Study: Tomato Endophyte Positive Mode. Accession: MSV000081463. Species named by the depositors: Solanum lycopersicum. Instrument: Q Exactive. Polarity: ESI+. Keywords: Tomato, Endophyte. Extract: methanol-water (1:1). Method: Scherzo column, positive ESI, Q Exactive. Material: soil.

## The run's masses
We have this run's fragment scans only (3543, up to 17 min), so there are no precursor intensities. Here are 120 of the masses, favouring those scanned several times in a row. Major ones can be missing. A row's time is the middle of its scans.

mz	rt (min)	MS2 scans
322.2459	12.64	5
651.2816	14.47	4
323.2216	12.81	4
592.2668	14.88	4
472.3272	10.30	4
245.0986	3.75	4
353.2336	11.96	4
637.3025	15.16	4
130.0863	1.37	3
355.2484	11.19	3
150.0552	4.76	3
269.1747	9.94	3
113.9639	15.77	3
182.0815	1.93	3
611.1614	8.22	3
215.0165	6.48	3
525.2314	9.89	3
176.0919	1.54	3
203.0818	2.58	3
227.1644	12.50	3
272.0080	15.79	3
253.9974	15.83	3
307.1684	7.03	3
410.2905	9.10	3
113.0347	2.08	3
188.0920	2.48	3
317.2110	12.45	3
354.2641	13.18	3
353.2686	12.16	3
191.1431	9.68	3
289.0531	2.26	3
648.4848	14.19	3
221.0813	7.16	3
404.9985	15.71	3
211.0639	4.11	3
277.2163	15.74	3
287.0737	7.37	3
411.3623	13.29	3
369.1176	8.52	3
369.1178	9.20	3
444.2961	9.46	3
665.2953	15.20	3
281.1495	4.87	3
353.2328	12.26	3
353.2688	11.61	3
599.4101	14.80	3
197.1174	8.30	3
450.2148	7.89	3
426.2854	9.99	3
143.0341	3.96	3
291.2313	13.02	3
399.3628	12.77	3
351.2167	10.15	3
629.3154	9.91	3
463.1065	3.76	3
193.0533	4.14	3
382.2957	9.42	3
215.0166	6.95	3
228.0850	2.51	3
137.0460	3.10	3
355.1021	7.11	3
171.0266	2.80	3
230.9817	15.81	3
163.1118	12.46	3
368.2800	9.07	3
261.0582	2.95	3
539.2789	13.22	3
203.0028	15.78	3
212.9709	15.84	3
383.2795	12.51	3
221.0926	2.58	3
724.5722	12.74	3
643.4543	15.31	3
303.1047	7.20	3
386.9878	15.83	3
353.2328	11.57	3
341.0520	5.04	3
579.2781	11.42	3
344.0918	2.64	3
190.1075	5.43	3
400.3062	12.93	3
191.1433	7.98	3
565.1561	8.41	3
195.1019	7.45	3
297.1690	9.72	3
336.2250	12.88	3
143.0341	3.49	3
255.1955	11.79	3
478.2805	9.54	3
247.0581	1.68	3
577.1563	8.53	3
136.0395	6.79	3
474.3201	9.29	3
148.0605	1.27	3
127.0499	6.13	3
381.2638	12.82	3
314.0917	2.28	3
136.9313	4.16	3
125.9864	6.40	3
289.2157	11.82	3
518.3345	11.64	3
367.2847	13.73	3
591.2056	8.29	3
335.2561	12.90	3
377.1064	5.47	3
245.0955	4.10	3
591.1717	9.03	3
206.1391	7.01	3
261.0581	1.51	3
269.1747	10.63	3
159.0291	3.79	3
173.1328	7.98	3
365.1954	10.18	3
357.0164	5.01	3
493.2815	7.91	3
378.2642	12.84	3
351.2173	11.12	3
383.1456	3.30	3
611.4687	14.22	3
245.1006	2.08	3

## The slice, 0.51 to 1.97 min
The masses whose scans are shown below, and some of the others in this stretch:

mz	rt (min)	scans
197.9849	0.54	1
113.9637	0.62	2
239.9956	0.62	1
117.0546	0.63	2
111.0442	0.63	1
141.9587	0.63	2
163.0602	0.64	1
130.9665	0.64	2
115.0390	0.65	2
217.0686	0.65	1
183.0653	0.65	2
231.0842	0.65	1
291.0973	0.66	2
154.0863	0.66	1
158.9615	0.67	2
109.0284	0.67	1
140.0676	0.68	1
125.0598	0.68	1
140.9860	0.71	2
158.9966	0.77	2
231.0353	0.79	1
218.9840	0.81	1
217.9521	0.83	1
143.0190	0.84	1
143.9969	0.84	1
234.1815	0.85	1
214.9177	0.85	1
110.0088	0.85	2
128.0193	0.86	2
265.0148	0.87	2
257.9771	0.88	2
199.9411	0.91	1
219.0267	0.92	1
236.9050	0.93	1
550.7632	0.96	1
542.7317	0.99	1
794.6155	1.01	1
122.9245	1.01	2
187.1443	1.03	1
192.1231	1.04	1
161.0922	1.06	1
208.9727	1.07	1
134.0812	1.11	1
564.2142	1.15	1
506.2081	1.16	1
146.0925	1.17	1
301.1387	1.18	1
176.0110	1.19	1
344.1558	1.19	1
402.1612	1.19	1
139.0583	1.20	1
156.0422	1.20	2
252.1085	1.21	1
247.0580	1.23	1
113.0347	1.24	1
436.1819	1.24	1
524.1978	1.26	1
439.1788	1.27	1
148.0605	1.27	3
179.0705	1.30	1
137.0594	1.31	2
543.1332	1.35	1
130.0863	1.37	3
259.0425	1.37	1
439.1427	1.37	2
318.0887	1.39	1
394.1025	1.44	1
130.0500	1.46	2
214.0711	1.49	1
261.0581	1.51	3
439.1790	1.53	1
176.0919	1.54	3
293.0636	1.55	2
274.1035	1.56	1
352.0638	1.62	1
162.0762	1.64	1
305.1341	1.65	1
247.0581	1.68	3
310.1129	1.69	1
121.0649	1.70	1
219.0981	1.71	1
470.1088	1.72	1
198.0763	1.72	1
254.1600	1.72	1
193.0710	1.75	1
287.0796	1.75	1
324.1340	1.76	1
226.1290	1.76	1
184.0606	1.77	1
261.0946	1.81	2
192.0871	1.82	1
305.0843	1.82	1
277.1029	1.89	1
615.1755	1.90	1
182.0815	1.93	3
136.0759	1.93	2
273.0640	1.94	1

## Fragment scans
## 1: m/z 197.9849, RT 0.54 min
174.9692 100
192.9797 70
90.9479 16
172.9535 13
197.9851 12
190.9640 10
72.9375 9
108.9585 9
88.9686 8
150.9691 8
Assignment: Reads as inorganic or metal-containing ion.

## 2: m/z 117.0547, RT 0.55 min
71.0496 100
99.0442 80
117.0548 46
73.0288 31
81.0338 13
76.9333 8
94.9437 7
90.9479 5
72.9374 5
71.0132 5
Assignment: C5H9O3+; most likely C5H8O3 as [M+H]+. No structure assigned.
Peaks: 117.0548 C5H9O3+ (precursor); 99.0442 C5H7O2+ (loss of H2O); 81.0338 C5H5O+ (loss of 2 H2O); 73.0288 C3H5O2+ (loss of C2H4O); 71.0496 C4H7O+ (loss of CH2O2); 71.0132 C3H3O2+ (loss of C2H6O)

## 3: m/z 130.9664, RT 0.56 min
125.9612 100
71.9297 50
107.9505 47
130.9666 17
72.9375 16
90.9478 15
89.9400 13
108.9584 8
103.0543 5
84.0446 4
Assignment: Reads as inorganic or metal-containing ion.

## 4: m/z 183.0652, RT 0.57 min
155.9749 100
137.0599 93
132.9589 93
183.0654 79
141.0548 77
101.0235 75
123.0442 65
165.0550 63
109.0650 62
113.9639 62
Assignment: Composition C9H11O4+; not identified further.
Peaks: 183.0654 C9H11O4+ (precursor); 165.0550 C9H9O3+ (loss of H2O); 141.0548 C7H9O3+ (loss of C2H2O); 137.0599 C8H9O2+ (loss of CH2O2); 123.0442 C7H7O2+ (loss of C2H4O2); 109.0650 C7H9O+ (loss of C2H2O3); 101.0235 C4H5O3+ (loss of C5H6O)

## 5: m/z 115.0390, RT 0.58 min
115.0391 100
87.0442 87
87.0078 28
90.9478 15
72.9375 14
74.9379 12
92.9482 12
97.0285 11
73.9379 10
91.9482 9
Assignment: C5H7O3+; most likely C5H6O3 as [M+H]+. No structure assigned.
Peaks: 115.0391 C5H7O3+ (precursor); 97.0285 C5H5O2+ (loss of H2O); 87.0442 C4H7O2+ (loss of CO); 87.0078 C3H3O3+ (loss of C2H4)
Structure candidates for C5H6O3 [M+H]+, most likely first: 0.12 4-hydroxy-2,3-dihydropyran-6-one, O=C1C=C(O)CCO1; 0.06 2,3-dihydro-1,4-dioxepin-5-one, O=C1C=COCCO1; 0.05 CC1=C(O)C(=O)CO1; 0.77 something else

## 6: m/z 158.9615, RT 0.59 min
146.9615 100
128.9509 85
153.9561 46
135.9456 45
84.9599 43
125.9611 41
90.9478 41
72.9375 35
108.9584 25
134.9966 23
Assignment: Reads as salt cluster ion.

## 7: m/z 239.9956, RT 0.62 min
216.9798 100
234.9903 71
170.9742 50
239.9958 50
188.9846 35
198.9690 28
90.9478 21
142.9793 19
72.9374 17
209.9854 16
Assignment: Reads as inorganic or metal-containing ion.

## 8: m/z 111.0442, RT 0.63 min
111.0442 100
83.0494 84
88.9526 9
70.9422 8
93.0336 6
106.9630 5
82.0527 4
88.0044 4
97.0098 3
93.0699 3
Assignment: C6H7O2+; most likely C6H6O2 as [M+H]+. No structure assigned.
Peaks: 111.0442 C6H7O2+ (precursor); 93.0336 C6H5O+ (loss of H2O); 83.0494 C5H7O+ (loss of CO)
Structure candidates for C6H6O2 [M+H]+, most likely first: 0.09 Hydroquinone, Oc1ccc(O)cc1; 0.06 Resorcinol, Oc1cccc(O)c1; 0.06 Catechol, Oc1ccccc1O; 0.04 5-Methylfurfural, Cc1ccc(C=O)o1; 0.75 something else

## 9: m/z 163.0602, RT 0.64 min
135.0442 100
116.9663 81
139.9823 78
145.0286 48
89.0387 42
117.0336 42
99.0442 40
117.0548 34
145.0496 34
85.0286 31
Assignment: Tentative composition C6H11O5+. Some main peaks are unassigned, so the spectrum may be mixed.

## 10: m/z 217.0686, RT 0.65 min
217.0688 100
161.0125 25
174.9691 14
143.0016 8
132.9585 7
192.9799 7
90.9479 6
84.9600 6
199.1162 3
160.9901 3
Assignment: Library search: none. Formula: undetermined.

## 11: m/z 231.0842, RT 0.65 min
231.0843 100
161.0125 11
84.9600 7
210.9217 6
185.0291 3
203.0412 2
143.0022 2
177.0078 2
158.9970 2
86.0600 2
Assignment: Reads as inorganic or metal-containing ion. A better scan would help confirm this.

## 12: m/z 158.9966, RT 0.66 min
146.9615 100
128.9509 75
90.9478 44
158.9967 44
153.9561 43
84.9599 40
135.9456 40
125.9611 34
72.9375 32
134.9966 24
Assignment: Reads as inorganic or metal-containing ion.

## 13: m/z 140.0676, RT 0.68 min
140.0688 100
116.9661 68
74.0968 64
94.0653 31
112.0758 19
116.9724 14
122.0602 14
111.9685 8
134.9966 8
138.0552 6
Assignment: Reads as inorganic or metal-containing ion. A better scan would help confirm this.

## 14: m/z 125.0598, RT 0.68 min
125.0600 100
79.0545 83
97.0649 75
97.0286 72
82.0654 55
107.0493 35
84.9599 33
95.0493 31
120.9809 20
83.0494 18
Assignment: Composition C7H9O2+; not identified further.
Peaks: 125.0600 C7H9O2+ (precursor); 107.0493 C7H7O+ (loss of H2O); 97.0649 C6H9O+ (loss of CO); 97.0286 C5H5O2+ (loss of C2H4); 95.0493 C6H7O+ (loss of CH2O); 83.0494 C5H7O+ (loss of C2H2O); 79.0545 C6H7+ (loss of CH2O2)

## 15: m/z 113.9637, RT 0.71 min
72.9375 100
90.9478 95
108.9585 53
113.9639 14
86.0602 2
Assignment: Reads as iron adduct ion (FeC2H4NO+).

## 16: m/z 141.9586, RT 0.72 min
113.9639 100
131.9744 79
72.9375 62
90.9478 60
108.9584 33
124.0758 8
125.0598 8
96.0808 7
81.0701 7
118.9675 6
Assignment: Reads as inorganic or metal-containing ion.

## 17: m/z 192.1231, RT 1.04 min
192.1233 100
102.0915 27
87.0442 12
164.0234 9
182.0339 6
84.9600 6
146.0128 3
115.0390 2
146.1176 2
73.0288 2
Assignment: C8H18NO4+; most likely C8H17NO4 as [M+H]+. No structure assigned.
Peaks: 192.1233 C8H18NO4+ (precursor); 146.1176 C7H16NO2+ (loss of CH2O2); 115.0390 C5H7O3+; 102.0915 C5H12NO+ (loss of C3H6O3); 87.0442 C4H7O2+; 73.0288 C3H5O2+

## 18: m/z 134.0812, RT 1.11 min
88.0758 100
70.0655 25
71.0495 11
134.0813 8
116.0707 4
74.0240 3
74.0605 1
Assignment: C5H12NO3+; most likely C5H11NO3 as [M+H]+. No structure assigned.
Peaks: 134.0813 C5H12NO3+ (precursor); 88.0758 C4H10NO+ (loss of CH2O2); 71.0495 C4H7O+ (loss of CH5NO2); 70.0655 C4H8N+ (loss of CH2O2 + H2O)
Structure candidates for C5H11NO3 [M+H]+, most likely first: 0.14 2-amino-4-hydroxypentanoic acid, CC(O)CC(N)C(=O)O; 0.04 CCC(O)C(N)C(=O)O; 0.04 2-Amino-4-hydroxy-3-methylbutanoic acid, CC(CO)C(N)C(=O)O; 0.04 NC(CCCO)C(=O)O; 0.74 something else

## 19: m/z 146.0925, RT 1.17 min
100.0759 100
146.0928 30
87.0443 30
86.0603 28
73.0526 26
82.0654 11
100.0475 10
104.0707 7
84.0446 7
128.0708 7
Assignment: C5H12N3O2+; most likely C5H11N3O2 as [M+H]+. No structure assigned.

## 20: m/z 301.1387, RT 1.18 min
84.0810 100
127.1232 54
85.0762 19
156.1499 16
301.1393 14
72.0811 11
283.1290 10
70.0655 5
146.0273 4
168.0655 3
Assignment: Tentative composition C13H21N2O6+.
Peaks: 301.1393 C13H21N2O6+ (precursor); 283.1290 C13H19N2O5+ (loss of H2O); 127.1232 C7H15N2+; 85.0762 C4H9N2+; 84.0810 C5H10N+; 72.0811 C4H10N+; 70.0655 C4H8N+

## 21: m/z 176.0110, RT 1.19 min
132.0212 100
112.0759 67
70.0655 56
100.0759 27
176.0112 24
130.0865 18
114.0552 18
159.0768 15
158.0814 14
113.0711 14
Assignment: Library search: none. Formula: undetermined. Precursor loses CO2 to 132.0212.

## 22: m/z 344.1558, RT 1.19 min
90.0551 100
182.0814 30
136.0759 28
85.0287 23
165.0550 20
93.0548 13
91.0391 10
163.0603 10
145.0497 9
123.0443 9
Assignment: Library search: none. Candidate ion formulas, none certain: C12H26NO10+ 0.82. Under C12H26NO10+: assigned ions: 182.0814 C9H12NO3+, 165.0550 C9H9O3+, 163.0603 C6H11O5+, 145.0497 C6H9O4+, 123.0443 C7H7O2+, 93.0548 C3H9O3+, 91.0391 C3H7O3+, 85.0287 C4H5O2+.

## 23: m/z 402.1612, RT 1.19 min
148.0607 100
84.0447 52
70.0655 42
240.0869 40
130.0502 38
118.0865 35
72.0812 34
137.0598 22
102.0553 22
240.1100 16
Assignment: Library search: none. Candidate ion formulas, none certain: C14H28NO12+ 0.76. Under C14H28NO12+: peaks explained: 240.0869 C11H14NO5+, 137.0598 C8H9O2+. Precursor loses C6H10O5 to 240.1100.

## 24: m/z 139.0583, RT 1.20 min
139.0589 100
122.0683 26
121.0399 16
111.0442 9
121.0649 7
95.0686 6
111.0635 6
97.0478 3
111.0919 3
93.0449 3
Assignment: Tentative composition C7H8NO2+. The selected precursor is its M+1 isotope peak.

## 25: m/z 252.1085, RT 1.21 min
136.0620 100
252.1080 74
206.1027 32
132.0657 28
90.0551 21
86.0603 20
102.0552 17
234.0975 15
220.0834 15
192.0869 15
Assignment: Tentative composition C9H18NO7+. This ion alone may not settle the call.
Peaks: 252.1080 C9H18NO7+ (precursor); 234.0975 C9H16NO6+ (loss of H2O); 206.1027 C8H16NO5+ (loss of CH2O2); 192.0869 C7H14NO5+ (loss of C2H4O2); 132.0657 C5H10NO3+; 102.0552 C4H8NO2+; 90.0551 C3H8NO2+; 86.0603 C4H8NO+

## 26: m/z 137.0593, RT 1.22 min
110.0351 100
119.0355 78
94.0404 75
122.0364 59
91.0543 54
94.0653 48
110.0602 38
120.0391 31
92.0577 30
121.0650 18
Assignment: Composition C8H9O2+; not identified further. A better scan would help confirm this.

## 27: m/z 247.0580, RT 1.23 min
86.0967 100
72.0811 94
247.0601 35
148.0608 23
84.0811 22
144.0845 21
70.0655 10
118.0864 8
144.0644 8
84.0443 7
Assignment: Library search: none. Formula: undetermined. By mass alone: 118.0864 C5H12NO2+, 86.0967 C5H12N+, 84.0811 C5H10N+, 84.0443 C4H6NO+, 72.0811 C4H10N+, 70.0655 C4H8N+. Commonly read as 86.0967 (leucine or isoleucine immonium), 84.0811 (lysine or pipecolate immonium), though other structures fit.

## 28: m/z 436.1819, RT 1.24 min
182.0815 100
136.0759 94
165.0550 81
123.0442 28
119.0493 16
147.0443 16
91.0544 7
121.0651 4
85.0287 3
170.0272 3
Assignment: Tentative composition C17H27N5NaO7+. This ion alone may not settle the call.
Peaks: 182.0815 C9H12NO3+; 165.0550 C9H9O3+; 147.0443 C9H7O2+; 136.0759 C8H10NO+; 123.0442 C7H7O2+; 119.0493 C8H7O+; 91.0544 C7H7+

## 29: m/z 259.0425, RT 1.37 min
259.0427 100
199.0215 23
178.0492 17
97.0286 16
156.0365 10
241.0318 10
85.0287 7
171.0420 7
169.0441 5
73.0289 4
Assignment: Composition C8H12NaO8+; not identified further.
Peaks: 259.0427 C8H12NaO8+ (precursor); 241.0318 C8H10NaO7+ (loss of H2O); 199.0215 C6H8NaO6+ (loss of C2H4O2); 97.0286 C5H5O2+; 85.0287 C4H5O2+; 73.0289 C3H5O2+

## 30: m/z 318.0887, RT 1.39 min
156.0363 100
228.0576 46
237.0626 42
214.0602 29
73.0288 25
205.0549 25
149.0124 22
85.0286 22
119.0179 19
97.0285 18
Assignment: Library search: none. Formula: undetermined. Precursor loses C6H10O5 to 156.0363. By mass alone: 97.0285 C5H5O2+, 85.0286 C4H5O2+, 73.0288 C3H5O2+.

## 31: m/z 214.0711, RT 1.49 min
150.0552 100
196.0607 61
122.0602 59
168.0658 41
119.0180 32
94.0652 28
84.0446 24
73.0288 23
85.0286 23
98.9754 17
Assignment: Composition C9H12NO5+; not identified further.
Peaks: 196.0607 C9H10NO4+ (loss of H2O); 168.0658 C8H10NO3+ (loss of CH2O2); 150.0552 C8H8NO2+ (loss of CH2O2 + H2O); 122.0602 C7H8NO+ (loss of C2H4O4); 94.0652 C6H8N+; 85.0286 C4H5O2+; 84.0446 C4H6NO+; 73.0288 C3H5O2+

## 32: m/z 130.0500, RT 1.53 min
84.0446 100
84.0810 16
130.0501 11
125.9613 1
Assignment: Composition C5H8NO3+; not identified further. May be an in-source fragment.
Peaks: 130.0501 C5H8NO3+ (precursor); 84.0446 C4H6NO+ (loss of CH2O2)

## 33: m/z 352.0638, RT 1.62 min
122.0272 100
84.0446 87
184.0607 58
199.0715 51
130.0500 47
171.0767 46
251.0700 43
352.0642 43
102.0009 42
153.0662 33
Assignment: Composition C11H18N3O6S2+; not identified further. Class: Carboxylic acids and derivatives.
Peaks: 352.0642 C11H18N3O6S2+ (precursor); 251.0700 C8H15N2O5S+; 199.0715 C8H11N2O4+; 184.0607 C8H10NO4+; 171.0767 C7H11N2O3+; 153.0662 C7H9N2O2+; 130.0500 C5H8NO3+; 122.0272 C3H8NO2S+; 102.0009 C3H4NOS+; 84.0446 C4H6NO+

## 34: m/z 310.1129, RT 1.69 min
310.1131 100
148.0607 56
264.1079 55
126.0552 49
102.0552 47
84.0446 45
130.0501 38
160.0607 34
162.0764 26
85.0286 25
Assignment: C11H20NO9+; most likely C11H19NO9 as [M+H]+. No structure assigned.
Peaks: 310.1131 C11H20NO9+ (precursor); 264.1079 C10H18NO7+ (loss of CH2O2); 162.0764 C6H12NO4+; 160.0607 C6H10NO4+; 148.0607 C5H10NO4+; 130.0501 C5H8NO3+; 126.0552 C6H8NO2+; 102.0552 C4H8NO2+; 85.0286 C4H5O2+; 84.0446 C4H6NO+
Structure candidates for C11H19NO9 [M+H]+, most likely first: 0.11 O=CC(NC(CCC(=O)O)C(=O)O)C(O)C(O)C(O)CO; 0.89 something else

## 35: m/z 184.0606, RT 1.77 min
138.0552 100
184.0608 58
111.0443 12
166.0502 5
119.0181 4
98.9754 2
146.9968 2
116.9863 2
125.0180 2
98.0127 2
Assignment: C8H10NO4+; most likely C8H9NO4 as [M+H]+. No structure assigned.
Peaks: 184.0608 C8H10NO4+ (precursor); 166.0502 C8H8NO3+ (loss of H2O); 138.0552 C7H8NO2+ (loss of CH2O2); 111.0443 C6H7O2+ (loss of C2H3NO2)

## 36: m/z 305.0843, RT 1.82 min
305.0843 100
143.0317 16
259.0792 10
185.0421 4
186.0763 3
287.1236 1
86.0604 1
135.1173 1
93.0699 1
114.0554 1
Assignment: C10H18NaO9+; most likely C10H18O9 as [M+Na]+. No structure assigned.
Peaks: 305.0843 C10H18NaO9+ (precursor); 259.0792 C9H16NaO7+ (loss of CH2O2); 185.0421 C6H10NaO5+; 143.0317 C4H8NaO4+; 93.0699 C7H9+
Structure candidates for C10H18O9 [M+Na]+, most likely first: 0.13 O=C(O)C(O)CCOC1OC(CO)C(O)C(O)C1O (in silico); 0.04 CC(O)(COC1OC(CO)C(O)C(O)C1O)C(=O)O; 0.83 something else

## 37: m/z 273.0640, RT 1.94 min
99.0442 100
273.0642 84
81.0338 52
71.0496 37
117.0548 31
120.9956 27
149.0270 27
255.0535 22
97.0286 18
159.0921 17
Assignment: C8H17O8S+; most likely C8H16O8S as [M+H]+. No structure assigned.
Peaks: 273.0642 C8H17O8S+ (precursor); 255.0535 C8H15O7S+ (loss of H2O); 149.0270 C5H9O3S+; 120.9956 C3H5O3S+; 117.0548 C5H9O3+; 99.0442 C5H7O2+; 97.0286 C5H5O2+; 81.0338 C5H5O+; 71.0496 C4H7O+
Structure candidates for C8H16O8S [M+H]+, most likely first: 0.17 O=C(O)C(O)CS(=O)CC(O)C(O)C(O)CO (in silico); 0.83 something else

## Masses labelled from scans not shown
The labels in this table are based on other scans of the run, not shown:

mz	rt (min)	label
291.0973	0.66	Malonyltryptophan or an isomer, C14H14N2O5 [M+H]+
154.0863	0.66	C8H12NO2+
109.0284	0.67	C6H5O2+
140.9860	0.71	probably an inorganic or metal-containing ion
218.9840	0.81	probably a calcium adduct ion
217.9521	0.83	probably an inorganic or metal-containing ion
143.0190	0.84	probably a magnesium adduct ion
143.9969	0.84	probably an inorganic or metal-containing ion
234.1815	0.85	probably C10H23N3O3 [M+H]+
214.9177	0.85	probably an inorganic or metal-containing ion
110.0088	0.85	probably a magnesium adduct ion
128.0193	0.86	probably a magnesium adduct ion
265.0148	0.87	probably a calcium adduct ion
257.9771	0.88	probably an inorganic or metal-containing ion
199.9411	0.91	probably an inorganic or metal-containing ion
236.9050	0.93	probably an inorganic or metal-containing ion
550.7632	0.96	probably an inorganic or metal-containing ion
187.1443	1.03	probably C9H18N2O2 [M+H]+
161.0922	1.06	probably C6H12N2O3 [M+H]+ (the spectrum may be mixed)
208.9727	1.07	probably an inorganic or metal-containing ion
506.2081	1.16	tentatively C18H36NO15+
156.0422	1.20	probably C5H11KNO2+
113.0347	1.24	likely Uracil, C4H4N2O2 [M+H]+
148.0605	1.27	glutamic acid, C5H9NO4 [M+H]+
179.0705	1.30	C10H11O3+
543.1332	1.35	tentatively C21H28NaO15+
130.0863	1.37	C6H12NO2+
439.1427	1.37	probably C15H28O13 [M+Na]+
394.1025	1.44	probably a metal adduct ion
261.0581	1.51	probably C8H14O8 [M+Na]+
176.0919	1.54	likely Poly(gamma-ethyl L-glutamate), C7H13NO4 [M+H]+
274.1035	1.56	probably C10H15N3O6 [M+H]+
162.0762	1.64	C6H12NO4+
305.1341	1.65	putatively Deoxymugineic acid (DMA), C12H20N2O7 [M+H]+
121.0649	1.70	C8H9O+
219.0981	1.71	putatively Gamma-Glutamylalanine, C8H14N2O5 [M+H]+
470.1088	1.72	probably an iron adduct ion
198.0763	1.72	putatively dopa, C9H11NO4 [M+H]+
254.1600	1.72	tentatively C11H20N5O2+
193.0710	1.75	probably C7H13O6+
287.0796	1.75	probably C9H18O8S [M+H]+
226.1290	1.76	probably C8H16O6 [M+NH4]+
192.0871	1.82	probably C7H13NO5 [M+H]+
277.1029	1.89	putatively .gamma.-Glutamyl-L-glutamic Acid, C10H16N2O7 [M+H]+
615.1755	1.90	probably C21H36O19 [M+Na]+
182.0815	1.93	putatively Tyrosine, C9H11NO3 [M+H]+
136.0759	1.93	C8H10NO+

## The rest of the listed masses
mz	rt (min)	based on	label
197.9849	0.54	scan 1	probably an inorganic or metal-containing ion
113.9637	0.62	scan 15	probably an iron adduct ion
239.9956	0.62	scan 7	probably an inorganic or metal-containing ion
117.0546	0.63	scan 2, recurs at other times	probably C5H8O3 [M+H]+ (perhaps background, or a peak's tail)
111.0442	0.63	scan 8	probably C6H6O2 [M+H]+
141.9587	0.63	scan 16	probably an inorganic or metal-containing ion
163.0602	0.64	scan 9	tentatively C6H11O5+ (the spectrum may be mixed)
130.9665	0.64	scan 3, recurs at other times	probably an inorganic or metal-containing ion (perhaps background, or a peak's tail)
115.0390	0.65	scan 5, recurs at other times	probably C5H6O3 [M+H]+ (perhaps background, or a peak's tail)
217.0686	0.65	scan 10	no label
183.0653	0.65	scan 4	C9H11O4+
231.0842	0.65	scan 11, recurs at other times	probably an inorganic or metal-containing ion (perhaps background, or a peak's tail)
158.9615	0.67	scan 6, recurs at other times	probably a salt cluster ion (perhaps background, or a peak's tail)
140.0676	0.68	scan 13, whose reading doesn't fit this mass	no label
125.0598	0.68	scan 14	C7H9O2+
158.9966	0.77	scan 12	probably an inorganic or metal-containing ion
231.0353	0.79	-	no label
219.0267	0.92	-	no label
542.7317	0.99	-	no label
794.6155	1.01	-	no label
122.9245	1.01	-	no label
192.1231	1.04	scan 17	probably C8H17NO4 [M+H]+
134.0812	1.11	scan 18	probably C5H11NO3 [M+H]+
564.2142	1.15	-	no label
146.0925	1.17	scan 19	probably C5H11N3O2 [M+H]+
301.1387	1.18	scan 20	tentatively C13H21N2O6+
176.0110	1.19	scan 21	no label
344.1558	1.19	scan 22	no label
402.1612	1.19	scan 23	no label
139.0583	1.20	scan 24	perhaps an isotope peak of C7H8NO2+
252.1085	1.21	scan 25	tentatively C9H18NO7+
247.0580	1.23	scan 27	no label
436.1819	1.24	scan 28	tentatively C17H27N5NaO7+
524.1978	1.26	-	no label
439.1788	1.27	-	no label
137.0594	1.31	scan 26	probably C8H9O2+
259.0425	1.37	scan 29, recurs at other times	C8H12NaO8+ (perhaps background, or a peak's tail)
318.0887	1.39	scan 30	no label
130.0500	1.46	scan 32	C5H8NO3+
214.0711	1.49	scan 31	C9H12NO5+
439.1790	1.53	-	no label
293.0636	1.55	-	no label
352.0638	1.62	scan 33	C11H18N3O6S2+
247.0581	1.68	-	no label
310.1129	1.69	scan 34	probably C11H19NO9 [M+H]+
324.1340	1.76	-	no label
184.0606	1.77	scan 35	probably C8H9NO4 [M+H]+
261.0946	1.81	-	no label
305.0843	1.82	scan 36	probably C10H18O9 [M+Na]+
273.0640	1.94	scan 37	probably C8H16O8S [M+H]+